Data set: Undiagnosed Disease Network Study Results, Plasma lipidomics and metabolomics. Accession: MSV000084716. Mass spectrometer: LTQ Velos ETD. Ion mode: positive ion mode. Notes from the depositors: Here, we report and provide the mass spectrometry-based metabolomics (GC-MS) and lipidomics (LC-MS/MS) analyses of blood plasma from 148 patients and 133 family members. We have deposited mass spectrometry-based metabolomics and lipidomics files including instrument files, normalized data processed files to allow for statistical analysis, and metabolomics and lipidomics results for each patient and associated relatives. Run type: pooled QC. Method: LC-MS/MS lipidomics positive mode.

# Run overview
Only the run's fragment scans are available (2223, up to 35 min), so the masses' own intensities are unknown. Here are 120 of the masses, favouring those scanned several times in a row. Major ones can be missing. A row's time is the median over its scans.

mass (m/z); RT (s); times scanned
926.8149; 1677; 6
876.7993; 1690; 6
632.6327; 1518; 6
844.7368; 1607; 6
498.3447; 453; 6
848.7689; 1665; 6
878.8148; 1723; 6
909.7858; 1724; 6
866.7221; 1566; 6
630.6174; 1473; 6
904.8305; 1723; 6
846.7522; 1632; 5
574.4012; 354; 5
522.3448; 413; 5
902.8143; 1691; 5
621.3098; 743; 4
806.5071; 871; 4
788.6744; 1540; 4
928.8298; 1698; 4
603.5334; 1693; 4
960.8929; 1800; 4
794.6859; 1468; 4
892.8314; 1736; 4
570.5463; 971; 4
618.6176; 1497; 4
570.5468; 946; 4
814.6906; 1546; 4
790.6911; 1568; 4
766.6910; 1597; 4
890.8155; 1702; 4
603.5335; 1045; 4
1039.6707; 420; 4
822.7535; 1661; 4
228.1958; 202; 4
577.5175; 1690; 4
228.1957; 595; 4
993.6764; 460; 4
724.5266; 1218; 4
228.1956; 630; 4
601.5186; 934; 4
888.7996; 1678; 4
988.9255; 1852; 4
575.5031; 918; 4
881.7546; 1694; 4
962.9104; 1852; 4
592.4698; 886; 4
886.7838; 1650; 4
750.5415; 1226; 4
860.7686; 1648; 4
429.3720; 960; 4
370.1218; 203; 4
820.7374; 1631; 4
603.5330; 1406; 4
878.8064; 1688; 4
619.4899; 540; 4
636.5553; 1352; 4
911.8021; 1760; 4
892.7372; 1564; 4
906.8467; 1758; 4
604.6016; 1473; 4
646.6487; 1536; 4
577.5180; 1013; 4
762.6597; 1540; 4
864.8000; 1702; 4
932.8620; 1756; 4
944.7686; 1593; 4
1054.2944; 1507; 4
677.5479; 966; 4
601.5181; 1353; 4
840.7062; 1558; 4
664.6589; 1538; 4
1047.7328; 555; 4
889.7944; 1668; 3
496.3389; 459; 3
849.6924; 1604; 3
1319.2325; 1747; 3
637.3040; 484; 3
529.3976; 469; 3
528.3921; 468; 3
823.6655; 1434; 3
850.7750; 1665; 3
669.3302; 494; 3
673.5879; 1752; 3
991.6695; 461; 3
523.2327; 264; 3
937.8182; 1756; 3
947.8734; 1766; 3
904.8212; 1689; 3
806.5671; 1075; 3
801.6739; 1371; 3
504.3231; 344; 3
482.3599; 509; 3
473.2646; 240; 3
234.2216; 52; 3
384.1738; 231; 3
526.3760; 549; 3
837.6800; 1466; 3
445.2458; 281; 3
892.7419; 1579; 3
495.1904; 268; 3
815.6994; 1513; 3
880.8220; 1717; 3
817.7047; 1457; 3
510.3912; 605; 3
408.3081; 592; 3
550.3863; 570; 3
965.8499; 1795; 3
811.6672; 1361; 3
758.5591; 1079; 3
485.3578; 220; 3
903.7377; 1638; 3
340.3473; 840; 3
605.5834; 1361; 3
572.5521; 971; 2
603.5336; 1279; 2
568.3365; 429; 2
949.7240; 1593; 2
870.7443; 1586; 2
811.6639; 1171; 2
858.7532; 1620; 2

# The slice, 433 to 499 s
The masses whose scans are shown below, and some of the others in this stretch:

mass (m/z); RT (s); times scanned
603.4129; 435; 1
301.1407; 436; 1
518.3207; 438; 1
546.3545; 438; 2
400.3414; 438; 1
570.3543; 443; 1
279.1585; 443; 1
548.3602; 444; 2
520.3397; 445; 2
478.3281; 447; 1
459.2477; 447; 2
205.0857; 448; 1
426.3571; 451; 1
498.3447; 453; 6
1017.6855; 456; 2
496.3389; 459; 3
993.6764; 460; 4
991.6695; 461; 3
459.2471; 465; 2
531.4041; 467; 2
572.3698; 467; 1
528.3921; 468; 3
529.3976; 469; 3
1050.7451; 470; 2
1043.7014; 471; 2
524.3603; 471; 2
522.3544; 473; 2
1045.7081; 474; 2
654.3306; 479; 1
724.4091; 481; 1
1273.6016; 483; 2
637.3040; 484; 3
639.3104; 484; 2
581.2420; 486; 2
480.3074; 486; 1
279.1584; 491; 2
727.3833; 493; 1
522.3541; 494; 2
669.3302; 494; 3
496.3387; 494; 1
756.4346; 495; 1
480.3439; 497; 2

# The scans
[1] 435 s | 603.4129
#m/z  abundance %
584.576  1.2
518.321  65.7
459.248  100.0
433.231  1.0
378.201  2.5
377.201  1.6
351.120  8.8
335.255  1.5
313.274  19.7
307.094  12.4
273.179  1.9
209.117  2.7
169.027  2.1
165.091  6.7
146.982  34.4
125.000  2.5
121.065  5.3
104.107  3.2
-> By mass alone: 165.091 C10H13O2+, 121.065 C8H9O+. Formula: undetermined. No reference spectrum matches.

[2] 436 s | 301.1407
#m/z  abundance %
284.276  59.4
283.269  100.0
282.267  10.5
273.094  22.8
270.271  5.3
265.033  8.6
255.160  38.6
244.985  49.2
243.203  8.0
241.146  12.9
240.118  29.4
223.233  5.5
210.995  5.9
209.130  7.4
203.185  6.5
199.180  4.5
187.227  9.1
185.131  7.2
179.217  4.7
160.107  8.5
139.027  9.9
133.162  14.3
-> Composition C16H22NaO4+; not identified further. This ion alone may not settle the call. Some main peaks are unassigned, so the spectrum may be mixed.

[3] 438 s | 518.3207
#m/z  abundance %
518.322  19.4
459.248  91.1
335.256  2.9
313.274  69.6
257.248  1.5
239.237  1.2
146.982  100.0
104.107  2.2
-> Tentatively the lipid LPC 16:0 (C24H50NO7P, [M+Na]+).
Fragment ions:
  m/z 146.982 C2H5NaO4P+
  m/z 313.274 C19H37O3+
  m/z 459.248 C21H41NaO7P+ (C3H9N lost)
  m/z 518.322 C24H50NNaO7P+ precursor

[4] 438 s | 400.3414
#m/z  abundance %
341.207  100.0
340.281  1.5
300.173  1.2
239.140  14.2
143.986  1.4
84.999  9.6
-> Best ion formula, uncertain: C23H46NO4+. Some main peaks are unassigned, so the spectrum may be mixed.

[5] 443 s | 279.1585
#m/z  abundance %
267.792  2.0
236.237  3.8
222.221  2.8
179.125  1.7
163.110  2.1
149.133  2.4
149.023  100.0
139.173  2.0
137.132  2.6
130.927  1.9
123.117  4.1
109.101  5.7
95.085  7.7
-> [M+H]+ of C16H22O4; a weak lead is Dibutyl phthalate, CCCCOC(=O)c1ccccc1C(=O)OCCCC or something close to it. Likely class: Benzene and substituted derivatives.
Fragment ions:
  m/z 95.085 C7H11+ (C9H12O4 lost)
  m/z 109.101 C8H13+ (C8H10O4 lost)
  m/z 123.117 C9H15+ (C7H8O4 lost)
  m/z 149.023 C8H5O3+ (C8H18O lost)

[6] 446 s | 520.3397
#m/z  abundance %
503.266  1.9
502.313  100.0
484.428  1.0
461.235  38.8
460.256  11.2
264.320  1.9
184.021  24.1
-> Best ion formula, uncertain: C26H51NO7P+. This scan alone may not settle the call. Some main peaks are unassigned, so the spectrum may be mixed.

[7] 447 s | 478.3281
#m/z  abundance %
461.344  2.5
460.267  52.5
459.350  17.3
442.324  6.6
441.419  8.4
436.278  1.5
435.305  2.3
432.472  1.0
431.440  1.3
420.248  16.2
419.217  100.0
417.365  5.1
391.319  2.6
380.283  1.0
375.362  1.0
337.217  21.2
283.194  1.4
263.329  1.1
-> Composition C24H49NO6P+; not identified further. This scan alone may not settle the call. Some main peaks are unassigned, so the spectrum may be mixed.

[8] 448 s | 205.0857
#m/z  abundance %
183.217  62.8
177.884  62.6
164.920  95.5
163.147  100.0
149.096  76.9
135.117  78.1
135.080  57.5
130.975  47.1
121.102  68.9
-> Best ion formula, uncertain: C12H13O3+. This scan alone may not settle the call.

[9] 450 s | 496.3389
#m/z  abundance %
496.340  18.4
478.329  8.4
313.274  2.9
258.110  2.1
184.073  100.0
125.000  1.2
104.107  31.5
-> Fragments are those of a lysophosphatidylcholine. Mass fits LPC 16:0, C24H50NO7P, as [M+H]+.
Fragment ions:
  m/z 104.107 C5H14NO+
  m/z 184.073 C5H15NO4P+
  m/z 478.329 C24H49NO6P+ (H2O lost)
  m/z 496.340 C24H51NO7P+ precursor

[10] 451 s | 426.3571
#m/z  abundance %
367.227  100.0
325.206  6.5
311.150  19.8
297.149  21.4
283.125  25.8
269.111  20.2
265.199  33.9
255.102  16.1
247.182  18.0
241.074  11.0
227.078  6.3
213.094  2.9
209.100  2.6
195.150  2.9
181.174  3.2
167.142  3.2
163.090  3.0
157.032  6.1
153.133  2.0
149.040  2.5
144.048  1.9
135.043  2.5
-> Composition C25H48NO4+; not identified further. This scan alone may not settle the call. Some main peaks are unassigned, so the spectrum may be mixed.

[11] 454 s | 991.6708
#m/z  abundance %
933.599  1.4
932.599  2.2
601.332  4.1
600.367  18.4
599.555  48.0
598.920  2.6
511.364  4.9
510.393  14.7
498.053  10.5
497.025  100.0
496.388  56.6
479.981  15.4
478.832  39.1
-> Appears at about the same time as scan 9, and the two masses fit one molecule, C24H50NO7P, as [M+H]+ there and [2M+H]+ here. The ion is then C48H101N2O14P2+.

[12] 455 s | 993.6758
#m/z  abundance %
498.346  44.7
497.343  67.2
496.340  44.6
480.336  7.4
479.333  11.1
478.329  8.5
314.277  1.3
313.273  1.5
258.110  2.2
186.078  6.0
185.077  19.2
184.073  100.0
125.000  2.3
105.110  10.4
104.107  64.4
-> Best ion formula, uncertain: C48H101N2O14P2+. What was isolated is the M+2 isotope of that ion.

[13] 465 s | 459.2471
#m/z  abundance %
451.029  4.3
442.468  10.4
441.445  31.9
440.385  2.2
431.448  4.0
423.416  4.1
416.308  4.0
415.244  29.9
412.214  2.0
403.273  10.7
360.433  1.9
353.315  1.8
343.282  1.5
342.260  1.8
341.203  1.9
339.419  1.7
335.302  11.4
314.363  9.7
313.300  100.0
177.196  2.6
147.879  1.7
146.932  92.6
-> Best ion formula, uncertain: C21H41NaO7P+. This scan alone may not settle the call. Some main peaks are unassigned, so the spectrum may be mixed.

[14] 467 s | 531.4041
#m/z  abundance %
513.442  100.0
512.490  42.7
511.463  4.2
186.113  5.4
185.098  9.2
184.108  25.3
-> Best ion formula, uncertain: C33H55O5+. This scan alone may not settle the call. Some main peaks are unassigned, so the spectrum may be mixed.

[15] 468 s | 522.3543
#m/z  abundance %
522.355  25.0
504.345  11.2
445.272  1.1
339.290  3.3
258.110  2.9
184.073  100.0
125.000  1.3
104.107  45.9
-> Lipid: LPC 18:1 (C26H52NO7P, [M+H]+).
Fragment ions:
  m/z 104.107 C5H14NO+
  m/z 184.073 C5H15NO4P+
  m/z 504.345 C26H51NO6P+ (H2O lost)
  m/z 522.355 C26H53NO7P+ precursor

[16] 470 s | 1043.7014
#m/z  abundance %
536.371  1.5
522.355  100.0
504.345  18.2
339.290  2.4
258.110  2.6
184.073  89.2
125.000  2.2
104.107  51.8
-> Comes out with scan 15, and the two masses fit one molecule, C26H52NO7P, as [M+H]+ there and [2M+H]+ here. That would make the ion C52H105N2O14P2+.
Fragment ions:
  m/z 104.107 C5H14NO+
  m/z 184.073 C5H15NO4P+
  m/z 504.345 C26H51NO6P+

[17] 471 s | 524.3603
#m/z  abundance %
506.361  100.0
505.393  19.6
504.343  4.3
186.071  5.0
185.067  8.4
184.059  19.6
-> Best ion formula, uncertain: C26H53NO7P+. What was isolated is the M+2 isotope of that ion.

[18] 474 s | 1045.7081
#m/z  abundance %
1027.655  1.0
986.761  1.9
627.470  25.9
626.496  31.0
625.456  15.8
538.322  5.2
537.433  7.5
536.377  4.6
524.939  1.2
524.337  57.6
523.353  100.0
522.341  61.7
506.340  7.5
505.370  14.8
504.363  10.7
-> Composition C52H105N2O14P2+; not identified further. What was isolated is the M+2 isotope of that ion.

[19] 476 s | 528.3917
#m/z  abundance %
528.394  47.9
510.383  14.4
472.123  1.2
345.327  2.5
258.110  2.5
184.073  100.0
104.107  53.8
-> Mass differences fit H2O to 510.383. By mass alone: 104.107 C5H14NO+. Tentative formulas, best first: C28H55N3O4P+, score 0.16; C29H55ClN3O3+, score 0.08. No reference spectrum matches.

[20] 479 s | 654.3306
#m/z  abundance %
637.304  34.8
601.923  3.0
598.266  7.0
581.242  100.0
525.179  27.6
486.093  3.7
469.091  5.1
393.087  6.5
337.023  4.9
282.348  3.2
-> Best ion formula, uncertain: C33H54NO8P2+.
Fragment ions:
  m/z 337.023 C11H15O8P2+
  m/z 393.087 C15H23O8P2+
  m/z 525.179 C25H35O8P2+ (C8H19N lost)
  m/z 581.242 C29H43O8P2+ (C4H11N lost)
  m/z 637.304 C33H51O8P2+ (NH3 lost)
Chance of each structure for C33H50O8P2 [M+NH4]+:
  CC(C)(C)c1ccc(OP2(=O)OCC3(CO2)COP(=O)(Oc2ccc(C(C)(C)C)cc2C(C)(C)C)OC3)c(C(C)(C)C)c1: 0.33
  something else: 0.67

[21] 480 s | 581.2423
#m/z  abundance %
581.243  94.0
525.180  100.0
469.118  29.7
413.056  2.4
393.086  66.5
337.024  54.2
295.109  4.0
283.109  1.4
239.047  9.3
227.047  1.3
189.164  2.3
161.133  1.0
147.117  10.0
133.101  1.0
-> Mass differences fit C4H8 to 525.180. By mass alone: 147.117 C11H15+. Formula: undetermined. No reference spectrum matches.

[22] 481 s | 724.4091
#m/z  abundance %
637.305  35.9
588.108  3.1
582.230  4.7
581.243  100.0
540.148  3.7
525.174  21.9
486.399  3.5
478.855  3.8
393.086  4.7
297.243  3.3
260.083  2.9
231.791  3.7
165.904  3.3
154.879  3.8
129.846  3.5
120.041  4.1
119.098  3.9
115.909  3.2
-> Tentative formulas, best first: C38H64NO8P2+, score 0.22. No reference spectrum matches.

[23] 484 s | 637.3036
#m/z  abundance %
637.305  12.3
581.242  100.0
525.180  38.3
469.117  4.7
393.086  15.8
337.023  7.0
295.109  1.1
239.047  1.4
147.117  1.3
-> Best ion formula, uncertain: C33H51O8P2+. This ion alone may not settle the call.
Fragment ions:
  m/z 337.023 C11H15O8P2+
  m/z 393.086 C15H23O8P2+
  m/z 469.117 C21H27O8P2+ (C12H24 lost)
  m/z 525.180 C25H35O8P2+ (C8H16 lost)
  m/z 581.242 C29H43O8P2+ (C4H8 lost)
  m/z 637.305 C33H51O8P2+ precursor

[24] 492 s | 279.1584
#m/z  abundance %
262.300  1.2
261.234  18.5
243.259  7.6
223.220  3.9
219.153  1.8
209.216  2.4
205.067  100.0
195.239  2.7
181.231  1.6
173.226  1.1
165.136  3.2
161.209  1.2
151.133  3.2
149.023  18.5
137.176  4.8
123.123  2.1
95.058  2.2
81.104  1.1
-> Composition C16H23O4+; not identified further. This scan alone may not settle the call. Some main peaks are unassigned, so the spectrum may be mixed.

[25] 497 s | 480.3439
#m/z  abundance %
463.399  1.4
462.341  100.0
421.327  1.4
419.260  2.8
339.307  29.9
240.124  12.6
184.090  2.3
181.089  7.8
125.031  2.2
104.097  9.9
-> Best ion formula, uncertain: C24H51NO6P+. This scan alone may not settle the call. Some main peaks are unassigned, so the spectrum may be mixed.

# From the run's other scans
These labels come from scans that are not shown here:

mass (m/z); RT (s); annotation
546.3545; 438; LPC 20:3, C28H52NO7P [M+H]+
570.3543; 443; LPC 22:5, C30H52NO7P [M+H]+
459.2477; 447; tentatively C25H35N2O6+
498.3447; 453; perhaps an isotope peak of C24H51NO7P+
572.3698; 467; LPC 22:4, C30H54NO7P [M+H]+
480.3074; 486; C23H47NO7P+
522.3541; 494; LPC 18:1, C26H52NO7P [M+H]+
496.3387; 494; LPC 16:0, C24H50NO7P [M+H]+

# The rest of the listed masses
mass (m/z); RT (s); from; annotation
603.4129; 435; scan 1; unlabelled
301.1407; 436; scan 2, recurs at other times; probably C16H22NaO4+ (the spectrum may be mixed) (perhaps background, or a peak's tail)
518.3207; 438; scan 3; tentatively LPC 16:0, C24H50NO7P [M+Na]+
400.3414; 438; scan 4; tentatively C23H46NO4+ (the spectrum may be mixed)
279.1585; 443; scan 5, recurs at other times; tentatively Dibutyl phthalate or an isomer, C16H22O4 [M+H]+, usually a lab contaminant (perhaps background, or a peak's tail)
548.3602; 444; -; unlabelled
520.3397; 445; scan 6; tentatively C26H51NO7P+ (the spectrum may be mixed)
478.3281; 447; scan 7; probably C24H49NO6P+ (the spectrum may be mixed)
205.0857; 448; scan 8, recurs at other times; tentatively C12H13O3+ (perhaps background, or a peak's tail)
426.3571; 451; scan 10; probably C25H48NO4+ (the spectrum may be mixed)
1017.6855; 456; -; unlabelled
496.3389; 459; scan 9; LPC 16:0, C24H50NO7P [M+H]+
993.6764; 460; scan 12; perhaps an isotope peak of C48H101N2O14P2+
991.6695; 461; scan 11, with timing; probably [2M+H]+ of the molecule that gives 496.3389 (LPC 16:0)
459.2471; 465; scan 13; tentatively C21H41NaO7P+ (the spectrum may be mixed)
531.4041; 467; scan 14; tentatively C33H55O5+ (the spectrum may be mixed)
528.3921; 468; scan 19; unlabelled
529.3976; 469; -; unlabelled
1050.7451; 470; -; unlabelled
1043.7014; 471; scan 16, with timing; probably [2M+H]+ of the molecule that gives 522.3544 (LPC 18:1)
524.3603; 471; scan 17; perhaps an isotope peak of C26H53NO7P+
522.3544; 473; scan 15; LPC 18:1, C26H52NO7P [M+H]+
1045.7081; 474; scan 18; perhaps an isotope peak of C52H105N2O14P2+
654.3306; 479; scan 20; tentatively C33H54NO8P2+
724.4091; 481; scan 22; unlabelled
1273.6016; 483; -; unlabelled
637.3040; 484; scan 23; tentatively C33H51O8P2+
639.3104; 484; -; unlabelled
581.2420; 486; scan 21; unlabelled
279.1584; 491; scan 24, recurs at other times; probably C16H23O4+ (the spectrum may be mixed) (perhaps background, or a peak's tail)
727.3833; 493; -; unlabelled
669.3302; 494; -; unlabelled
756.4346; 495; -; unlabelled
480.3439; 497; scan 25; tentatively C24H51NO6P+ (the spectrum may be mixed)

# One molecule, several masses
- At 459 s, 2 masses probably come from one molecule, LPC 16:0 (C24H50NO7P): 496.3389 [M+H]+ and 991.6695 [2M+H]+.
- At 473 s, 2 masses probably come from one molecule, LPC 18:1 (C26H52NO7P): 522.3544 [M+H]+ and 1043.7014 [2M+H]+.